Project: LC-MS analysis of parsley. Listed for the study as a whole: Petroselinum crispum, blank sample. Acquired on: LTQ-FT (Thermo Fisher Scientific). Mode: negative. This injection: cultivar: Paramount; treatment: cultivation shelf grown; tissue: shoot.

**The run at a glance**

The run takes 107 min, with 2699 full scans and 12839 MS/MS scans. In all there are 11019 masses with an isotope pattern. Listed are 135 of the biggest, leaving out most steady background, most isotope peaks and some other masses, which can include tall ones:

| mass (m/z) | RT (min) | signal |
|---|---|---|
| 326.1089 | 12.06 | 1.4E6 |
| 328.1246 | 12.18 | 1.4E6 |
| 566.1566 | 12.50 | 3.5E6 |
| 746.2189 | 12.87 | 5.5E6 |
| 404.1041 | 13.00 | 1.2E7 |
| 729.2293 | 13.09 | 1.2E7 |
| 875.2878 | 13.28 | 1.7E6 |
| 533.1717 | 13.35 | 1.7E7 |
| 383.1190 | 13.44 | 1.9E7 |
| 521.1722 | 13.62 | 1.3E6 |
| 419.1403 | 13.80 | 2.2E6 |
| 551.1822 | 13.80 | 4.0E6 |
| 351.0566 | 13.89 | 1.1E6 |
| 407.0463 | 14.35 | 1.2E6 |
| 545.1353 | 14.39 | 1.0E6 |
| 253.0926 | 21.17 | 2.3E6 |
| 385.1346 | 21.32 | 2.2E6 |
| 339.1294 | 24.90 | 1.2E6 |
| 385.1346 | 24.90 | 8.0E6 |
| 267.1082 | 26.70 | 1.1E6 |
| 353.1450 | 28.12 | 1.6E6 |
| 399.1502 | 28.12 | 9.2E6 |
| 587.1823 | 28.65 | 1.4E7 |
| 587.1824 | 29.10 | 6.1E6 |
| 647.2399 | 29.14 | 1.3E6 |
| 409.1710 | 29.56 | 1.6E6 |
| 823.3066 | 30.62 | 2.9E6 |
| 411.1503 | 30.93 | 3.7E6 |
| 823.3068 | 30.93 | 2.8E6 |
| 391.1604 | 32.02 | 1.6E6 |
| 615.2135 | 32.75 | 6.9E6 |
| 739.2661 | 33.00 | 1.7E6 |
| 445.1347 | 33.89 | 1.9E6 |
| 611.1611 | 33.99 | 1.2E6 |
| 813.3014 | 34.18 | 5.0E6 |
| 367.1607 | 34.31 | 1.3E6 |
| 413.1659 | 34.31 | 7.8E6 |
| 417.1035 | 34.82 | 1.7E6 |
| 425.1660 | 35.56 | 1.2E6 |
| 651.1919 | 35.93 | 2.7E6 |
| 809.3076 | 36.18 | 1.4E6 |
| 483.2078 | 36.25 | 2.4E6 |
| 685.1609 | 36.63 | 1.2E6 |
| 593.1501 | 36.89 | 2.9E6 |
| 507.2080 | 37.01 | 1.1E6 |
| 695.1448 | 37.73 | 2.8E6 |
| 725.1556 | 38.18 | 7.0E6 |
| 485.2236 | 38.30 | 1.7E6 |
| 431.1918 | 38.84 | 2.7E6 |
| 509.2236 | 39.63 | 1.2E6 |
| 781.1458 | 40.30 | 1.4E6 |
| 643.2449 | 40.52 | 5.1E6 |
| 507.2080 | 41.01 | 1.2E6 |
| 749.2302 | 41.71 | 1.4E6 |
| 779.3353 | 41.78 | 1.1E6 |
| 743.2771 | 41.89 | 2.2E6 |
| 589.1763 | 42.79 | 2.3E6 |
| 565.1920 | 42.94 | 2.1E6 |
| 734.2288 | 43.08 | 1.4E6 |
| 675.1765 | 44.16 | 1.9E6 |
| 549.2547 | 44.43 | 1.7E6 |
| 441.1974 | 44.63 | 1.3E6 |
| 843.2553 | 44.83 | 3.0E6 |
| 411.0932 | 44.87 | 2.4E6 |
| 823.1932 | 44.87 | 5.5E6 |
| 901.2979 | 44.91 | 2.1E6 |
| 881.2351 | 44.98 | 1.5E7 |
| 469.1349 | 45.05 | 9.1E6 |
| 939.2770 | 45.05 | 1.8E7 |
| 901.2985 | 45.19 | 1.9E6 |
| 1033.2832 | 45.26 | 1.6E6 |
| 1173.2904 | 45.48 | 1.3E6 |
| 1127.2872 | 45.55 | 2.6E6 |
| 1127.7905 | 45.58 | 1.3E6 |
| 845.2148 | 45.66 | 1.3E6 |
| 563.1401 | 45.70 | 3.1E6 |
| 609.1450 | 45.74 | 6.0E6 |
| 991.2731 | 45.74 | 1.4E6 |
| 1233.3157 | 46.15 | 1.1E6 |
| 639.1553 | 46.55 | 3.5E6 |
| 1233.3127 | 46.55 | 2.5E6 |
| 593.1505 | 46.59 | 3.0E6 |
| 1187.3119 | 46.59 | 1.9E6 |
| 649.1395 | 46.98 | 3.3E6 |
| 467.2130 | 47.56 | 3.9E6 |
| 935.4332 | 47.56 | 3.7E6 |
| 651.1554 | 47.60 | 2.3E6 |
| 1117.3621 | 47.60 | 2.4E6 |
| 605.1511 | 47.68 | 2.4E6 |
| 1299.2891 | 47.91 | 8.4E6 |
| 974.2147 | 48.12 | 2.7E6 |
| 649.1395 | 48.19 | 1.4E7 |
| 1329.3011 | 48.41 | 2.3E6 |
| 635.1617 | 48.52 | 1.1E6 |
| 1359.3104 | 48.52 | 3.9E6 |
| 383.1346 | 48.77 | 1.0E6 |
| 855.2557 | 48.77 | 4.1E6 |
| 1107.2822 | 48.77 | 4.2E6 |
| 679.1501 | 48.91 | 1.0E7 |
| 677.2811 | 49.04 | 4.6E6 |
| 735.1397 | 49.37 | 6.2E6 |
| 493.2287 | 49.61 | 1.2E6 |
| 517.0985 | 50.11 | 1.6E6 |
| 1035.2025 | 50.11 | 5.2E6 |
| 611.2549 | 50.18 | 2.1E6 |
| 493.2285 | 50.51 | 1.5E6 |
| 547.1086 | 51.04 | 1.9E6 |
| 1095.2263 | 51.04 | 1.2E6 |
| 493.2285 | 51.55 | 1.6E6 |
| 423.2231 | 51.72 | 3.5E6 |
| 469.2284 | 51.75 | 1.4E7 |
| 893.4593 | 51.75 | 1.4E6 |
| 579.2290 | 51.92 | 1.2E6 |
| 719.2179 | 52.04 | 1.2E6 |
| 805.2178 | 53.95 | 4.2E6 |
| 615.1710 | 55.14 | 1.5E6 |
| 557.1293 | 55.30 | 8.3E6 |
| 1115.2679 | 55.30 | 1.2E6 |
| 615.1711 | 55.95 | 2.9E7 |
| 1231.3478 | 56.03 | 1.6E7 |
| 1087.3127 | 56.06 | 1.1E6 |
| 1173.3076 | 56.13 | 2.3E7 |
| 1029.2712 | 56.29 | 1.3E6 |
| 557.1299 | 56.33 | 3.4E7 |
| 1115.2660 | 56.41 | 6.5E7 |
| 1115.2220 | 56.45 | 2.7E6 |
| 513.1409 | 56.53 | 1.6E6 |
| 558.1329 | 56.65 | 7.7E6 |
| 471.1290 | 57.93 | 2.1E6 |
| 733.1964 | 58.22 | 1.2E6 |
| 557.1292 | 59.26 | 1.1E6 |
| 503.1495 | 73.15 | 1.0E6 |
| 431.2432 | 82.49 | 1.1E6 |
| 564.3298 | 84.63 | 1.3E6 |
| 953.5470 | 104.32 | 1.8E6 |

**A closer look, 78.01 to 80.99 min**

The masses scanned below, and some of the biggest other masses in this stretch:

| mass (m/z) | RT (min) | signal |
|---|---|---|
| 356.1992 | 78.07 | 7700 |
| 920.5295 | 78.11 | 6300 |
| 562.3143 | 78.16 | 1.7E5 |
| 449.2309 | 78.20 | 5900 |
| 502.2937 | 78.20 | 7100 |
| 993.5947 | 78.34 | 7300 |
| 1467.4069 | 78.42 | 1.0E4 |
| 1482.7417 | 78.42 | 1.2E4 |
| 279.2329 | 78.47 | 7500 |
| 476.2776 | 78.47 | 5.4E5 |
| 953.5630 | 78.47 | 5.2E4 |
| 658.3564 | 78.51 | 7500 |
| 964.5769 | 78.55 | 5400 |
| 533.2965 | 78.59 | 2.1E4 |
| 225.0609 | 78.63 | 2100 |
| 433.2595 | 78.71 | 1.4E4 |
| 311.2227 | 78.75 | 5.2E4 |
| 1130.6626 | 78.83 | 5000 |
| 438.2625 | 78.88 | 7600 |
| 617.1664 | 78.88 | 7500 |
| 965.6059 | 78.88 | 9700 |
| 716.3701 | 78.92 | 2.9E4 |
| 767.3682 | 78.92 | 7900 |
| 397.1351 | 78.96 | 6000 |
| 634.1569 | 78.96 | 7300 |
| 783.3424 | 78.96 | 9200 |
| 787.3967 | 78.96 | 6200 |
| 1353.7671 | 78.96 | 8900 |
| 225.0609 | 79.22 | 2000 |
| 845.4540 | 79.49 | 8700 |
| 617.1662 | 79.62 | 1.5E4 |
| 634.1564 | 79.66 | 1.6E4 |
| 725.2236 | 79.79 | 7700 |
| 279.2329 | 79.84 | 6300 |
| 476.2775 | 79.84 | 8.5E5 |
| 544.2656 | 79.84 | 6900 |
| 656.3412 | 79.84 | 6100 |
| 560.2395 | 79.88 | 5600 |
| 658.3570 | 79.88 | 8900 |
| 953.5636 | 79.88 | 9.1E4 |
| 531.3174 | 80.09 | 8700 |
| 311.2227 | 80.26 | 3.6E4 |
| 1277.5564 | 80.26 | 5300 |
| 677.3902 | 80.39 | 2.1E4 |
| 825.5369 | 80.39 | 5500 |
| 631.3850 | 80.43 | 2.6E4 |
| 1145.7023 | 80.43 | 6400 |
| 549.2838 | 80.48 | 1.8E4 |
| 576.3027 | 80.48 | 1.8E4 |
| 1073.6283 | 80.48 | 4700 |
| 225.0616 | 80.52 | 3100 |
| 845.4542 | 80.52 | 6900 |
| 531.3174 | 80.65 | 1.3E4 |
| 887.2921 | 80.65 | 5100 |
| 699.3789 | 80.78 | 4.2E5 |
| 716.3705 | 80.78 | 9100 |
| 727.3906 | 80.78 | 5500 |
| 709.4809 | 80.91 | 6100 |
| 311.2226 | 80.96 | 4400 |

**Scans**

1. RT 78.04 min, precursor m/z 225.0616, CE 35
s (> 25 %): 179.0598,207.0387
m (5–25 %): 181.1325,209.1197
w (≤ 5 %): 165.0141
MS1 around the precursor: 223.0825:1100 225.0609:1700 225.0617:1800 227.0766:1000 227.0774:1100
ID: Best ion formula, uncertain: C7H13O8-. Much of the strong signal is not assigned to this ion.

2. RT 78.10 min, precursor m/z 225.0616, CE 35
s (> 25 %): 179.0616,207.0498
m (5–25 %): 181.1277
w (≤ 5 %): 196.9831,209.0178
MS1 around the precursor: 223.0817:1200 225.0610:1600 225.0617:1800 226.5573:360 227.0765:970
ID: Best ion formula, uncertain: C7H13O8-.

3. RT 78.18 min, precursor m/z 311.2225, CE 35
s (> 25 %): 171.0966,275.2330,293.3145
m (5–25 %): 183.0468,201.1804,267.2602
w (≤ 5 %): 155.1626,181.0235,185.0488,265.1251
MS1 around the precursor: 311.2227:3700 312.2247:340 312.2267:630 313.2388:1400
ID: Best ion formula, uncertain: C18H31O4-. Much of the strong signal is not assigned to this ion.

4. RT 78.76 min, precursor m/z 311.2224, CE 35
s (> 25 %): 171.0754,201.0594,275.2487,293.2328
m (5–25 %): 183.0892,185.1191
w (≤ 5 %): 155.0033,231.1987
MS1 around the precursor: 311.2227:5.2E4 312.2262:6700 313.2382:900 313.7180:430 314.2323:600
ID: Best ion formula, uncertain: C18H31O4-. Much of the strong signal is not assigned to this ion.

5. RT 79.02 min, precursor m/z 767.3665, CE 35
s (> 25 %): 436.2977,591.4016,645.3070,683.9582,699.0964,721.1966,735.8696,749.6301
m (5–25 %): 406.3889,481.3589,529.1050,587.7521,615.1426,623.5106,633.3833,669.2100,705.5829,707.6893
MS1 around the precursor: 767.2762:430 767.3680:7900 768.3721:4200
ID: Best ion formula, uncertain: C33H58F3O16-. Another ion of the same compound would help confirm this. Much of the strong signal is not assigned to this ion.

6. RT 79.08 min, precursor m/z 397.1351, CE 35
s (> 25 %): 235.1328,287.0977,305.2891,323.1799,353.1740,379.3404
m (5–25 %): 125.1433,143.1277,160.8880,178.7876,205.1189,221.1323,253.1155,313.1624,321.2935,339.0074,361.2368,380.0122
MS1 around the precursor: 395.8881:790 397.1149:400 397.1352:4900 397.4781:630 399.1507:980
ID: Best ion formula, uncertain: C15H25O12-. A better scan would help confirm this. Much of the strong signal is not assigned to this ion.

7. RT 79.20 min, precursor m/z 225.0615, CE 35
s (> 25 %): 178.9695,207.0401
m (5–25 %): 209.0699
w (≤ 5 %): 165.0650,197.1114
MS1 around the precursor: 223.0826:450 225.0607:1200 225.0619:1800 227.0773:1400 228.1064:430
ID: Best ion formula, uncertain: C7H13O8-. A better scan would help confirm this. Much of the strong signal is not assigned to this ion.

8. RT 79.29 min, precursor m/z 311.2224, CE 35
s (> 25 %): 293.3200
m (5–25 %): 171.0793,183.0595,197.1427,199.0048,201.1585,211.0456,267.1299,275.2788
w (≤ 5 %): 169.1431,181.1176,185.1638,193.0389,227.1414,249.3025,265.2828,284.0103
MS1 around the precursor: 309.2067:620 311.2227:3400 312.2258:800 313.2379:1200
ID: Best ion formula, uncertain: C18H31O4-. Much of the strong signal is not assigned to this ion.

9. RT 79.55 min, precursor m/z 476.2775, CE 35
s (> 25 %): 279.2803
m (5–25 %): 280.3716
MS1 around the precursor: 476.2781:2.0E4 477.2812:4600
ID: The ion is C23H43NO7P-. A better scan would help confirm this.

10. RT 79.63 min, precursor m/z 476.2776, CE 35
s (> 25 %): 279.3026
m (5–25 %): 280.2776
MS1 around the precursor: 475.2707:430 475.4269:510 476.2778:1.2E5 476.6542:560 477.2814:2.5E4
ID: The ion is C23H43NO7P-. A better scan would help confirm this. Much of the strong signal is not assigned to this ion.

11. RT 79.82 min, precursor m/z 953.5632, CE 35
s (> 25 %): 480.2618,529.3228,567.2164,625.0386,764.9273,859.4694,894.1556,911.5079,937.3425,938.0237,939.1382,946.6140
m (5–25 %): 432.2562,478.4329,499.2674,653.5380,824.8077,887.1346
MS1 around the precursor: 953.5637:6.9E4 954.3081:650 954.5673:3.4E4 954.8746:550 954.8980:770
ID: Best ion formula, uncertain: C46H87N2O14P2-. Another ion of the same compound would help confirm this. Much of the strong signal is not assigned to this ion.

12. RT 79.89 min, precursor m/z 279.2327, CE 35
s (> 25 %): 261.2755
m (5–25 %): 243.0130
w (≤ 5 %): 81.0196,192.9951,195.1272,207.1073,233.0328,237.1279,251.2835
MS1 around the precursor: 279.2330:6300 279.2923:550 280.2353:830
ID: Best ion formula, uncertain: C18H31O2-. Much of the strong signal is not assigned to this ion.

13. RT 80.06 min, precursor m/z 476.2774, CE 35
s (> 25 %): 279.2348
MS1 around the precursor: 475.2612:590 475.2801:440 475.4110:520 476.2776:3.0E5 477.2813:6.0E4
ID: The ion is C23H43NO7P-. A better scan would help confirm this.

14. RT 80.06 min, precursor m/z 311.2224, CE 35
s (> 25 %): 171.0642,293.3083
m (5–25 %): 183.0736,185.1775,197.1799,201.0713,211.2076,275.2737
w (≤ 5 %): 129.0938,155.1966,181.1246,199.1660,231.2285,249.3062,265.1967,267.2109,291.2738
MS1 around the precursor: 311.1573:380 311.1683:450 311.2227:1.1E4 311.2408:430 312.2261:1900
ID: Best ion formula, uncertain: C18H31O4-. Much of the strong signal is not assigned to this ion.

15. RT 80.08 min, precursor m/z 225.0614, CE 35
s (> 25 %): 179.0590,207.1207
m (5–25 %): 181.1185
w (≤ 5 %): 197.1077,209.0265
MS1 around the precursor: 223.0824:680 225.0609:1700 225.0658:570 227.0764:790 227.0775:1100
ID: Best ion formula, uncertain: C7H13O8-. Much of the strong signal is not assigned to this ion.

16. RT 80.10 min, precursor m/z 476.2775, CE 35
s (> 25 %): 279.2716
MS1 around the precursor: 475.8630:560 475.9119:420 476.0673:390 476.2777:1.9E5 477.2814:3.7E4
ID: The ion is C23H43NO7P-. A better scan would help confirm this.

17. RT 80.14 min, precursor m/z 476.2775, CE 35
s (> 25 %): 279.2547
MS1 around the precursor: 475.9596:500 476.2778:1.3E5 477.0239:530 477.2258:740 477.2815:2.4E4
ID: The ion is C23H43NO7P-. A better scan would help confirm this.

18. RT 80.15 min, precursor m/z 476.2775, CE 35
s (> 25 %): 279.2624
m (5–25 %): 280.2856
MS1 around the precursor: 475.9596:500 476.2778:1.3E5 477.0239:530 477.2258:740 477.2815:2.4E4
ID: The ion is C23H43NO7P-. A better scan would help confirm this.

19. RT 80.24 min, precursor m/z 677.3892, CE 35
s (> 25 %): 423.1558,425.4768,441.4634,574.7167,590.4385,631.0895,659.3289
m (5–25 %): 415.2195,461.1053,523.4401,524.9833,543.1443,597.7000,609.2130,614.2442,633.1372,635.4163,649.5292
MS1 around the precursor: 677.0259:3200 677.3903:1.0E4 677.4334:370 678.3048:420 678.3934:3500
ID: Best ion formula, uncertain: C37H57O11-. A better scan would help confirm this. Much of the strong signal is not assigned to this ion.

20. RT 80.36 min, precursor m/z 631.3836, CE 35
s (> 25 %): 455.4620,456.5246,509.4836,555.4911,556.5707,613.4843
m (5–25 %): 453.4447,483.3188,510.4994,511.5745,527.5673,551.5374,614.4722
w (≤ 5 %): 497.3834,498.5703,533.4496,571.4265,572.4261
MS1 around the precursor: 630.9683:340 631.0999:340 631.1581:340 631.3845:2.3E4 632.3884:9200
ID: Best ion formula, uncertain: C36H55O9-. Another ion of the same compound would help confirm this. Much of the strong signal is not assigned to this ion.

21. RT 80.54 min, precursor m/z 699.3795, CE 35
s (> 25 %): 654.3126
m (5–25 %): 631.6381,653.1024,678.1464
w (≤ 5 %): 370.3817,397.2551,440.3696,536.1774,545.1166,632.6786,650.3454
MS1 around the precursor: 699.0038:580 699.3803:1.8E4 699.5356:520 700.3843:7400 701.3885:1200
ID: Ranked ion formulas (unconfirmed): C43H53F2N2O2S-, score 0.14.

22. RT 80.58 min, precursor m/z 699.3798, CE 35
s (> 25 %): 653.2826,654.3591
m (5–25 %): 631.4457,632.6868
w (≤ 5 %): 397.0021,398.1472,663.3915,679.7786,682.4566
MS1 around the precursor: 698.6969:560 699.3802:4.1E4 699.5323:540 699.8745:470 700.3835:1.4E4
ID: Losses from the precursor: CH3NO to 654.3591. Ranked ion formulas (unconfirmed): C45H51N2O5-, score 0.11.

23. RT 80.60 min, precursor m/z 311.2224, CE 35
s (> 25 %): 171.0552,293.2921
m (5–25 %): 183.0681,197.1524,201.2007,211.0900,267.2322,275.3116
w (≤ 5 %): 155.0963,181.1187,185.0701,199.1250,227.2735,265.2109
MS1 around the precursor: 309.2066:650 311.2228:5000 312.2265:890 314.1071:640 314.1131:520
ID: Best ion formula, uncertain: C18H31O4-. A better scan would help confirm this. Much of the strong signal is not assigned to this ion.

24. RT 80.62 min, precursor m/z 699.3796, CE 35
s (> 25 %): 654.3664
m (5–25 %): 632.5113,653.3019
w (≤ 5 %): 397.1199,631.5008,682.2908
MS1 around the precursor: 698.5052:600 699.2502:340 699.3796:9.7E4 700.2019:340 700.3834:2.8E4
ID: Ranked ion formulas (unconfirmed): C43H50F3N2O3-, score 0.80. If right, neutral C43H51F3N2O3, [M-H]-.

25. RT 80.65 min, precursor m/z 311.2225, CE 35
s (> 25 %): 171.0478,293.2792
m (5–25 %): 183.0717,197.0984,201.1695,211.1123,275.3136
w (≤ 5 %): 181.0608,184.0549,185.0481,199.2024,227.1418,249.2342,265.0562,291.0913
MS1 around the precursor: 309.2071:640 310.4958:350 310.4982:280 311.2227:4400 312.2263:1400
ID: Best ion formula, uncertain: C18H31O4-. Much of the strong signal is not assigned to this ion.

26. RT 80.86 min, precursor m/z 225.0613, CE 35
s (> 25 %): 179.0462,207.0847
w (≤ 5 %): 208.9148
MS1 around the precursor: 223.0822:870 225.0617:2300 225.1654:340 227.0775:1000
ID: Best ion formula, uncertain: C7H13O8-. Much of the strong signal is not assigned to this ion.

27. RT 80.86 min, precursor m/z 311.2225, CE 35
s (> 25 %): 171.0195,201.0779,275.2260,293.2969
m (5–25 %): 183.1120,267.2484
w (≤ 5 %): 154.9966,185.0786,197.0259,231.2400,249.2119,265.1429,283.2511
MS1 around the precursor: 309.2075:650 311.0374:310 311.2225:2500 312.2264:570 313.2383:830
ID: Best ion formula, uncertain: C18H31O4-. Much of the strong signal is not assigned to this ion.

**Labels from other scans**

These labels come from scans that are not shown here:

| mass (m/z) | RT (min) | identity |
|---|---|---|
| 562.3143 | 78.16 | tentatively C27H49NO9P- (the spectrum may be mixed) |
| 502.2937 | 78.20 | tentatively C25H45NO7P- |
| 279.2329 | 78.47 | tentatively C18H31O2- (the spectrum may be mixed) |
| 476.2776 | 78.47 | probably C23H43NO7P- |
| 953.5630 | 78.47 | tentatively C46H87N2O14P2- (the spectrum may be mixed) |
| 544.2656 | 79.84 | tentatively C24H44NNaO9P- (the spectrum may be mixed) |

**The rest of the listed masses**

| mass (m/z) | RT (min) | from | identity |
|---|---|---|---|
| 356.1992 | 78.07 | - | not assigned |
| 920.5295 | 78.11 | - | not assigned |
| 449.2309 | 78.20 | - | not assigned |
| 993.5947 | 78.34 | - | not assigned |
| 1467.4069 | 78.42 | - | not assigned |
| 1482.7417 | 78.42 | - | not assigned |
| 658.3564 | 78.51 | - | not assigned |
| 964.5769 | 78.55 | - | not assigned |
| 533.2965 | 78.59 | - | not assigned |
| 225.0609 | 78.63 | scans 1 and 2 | tentatively C7H13O8- (the spectrum may be mixed) |
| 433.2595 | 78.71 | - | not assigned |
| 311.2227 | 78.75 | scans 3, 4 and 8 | tentatively C18H31O4- (the spectrum may be mixed) |
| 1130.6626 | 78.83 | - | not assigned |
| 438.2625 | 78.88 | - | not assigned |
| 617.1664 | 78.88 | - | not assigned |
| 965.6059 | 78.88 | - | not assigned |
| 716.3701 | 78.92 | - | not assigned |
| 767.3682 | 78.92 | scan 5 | tentatively C33H58F3O16- (the spectrum may be mixed) |
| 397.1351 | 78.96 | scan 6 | tentatively C15H25O12- (the spectrum may be mixed) |
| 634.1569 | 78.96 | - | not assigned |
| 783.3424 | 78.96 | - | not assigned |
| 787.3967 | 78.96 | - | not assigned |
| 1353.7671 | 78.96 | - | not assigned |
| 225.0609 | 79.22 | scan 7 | tentatively C7H13O8- (the spectrum may be mixed) |
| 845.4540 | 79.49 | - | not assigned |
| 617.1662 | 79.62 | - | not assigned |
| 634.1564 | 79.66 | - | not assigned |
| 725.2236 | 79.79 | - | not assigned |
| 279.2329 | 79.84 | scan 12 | tentatively C18H31O2- (the spectrum may be mixed) |
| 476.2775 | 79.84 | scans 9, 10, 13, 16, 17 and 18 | probably C23H43NO7P- |
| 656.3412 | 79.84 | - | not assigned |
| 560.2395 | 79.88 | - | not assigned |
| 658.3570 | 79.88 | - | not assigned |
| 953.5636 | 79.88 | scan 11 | tentatively C46H87N2O14P2- (the spectrum may be mixed) |
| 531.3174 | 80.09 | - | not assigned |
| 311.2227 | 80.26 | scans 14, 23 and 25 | tentatively C18H31O4- (the spectrum may be mixed) |
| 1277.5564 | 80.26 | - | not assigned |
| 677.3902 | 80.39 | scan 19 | tentatively C37H57O11- (the spectrum may be mixed) |
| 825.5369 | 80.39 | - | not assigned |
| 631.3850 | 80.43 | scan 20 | tentatively C36H55O9- (the spectrum may be mixed) |
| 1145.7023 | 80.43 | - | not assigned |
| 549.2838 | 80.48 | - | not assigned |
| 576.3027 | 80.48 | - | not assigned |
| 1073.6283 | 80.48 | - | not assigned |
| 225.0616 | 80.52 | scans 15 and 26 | tentatively C7H13O8- (the spectrum may be mixed) |
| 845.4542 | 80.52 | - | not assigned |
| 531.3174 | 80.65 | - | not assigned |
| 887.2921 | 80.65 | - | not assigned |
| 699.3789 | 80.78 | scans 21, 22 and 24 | not assigned |
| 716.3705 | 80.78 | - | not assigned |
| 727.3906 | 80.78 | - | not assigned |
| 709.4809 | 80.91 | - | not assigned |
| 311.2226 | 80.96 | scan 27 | tentatively C18H31O4- (the spectrum may be mixed) |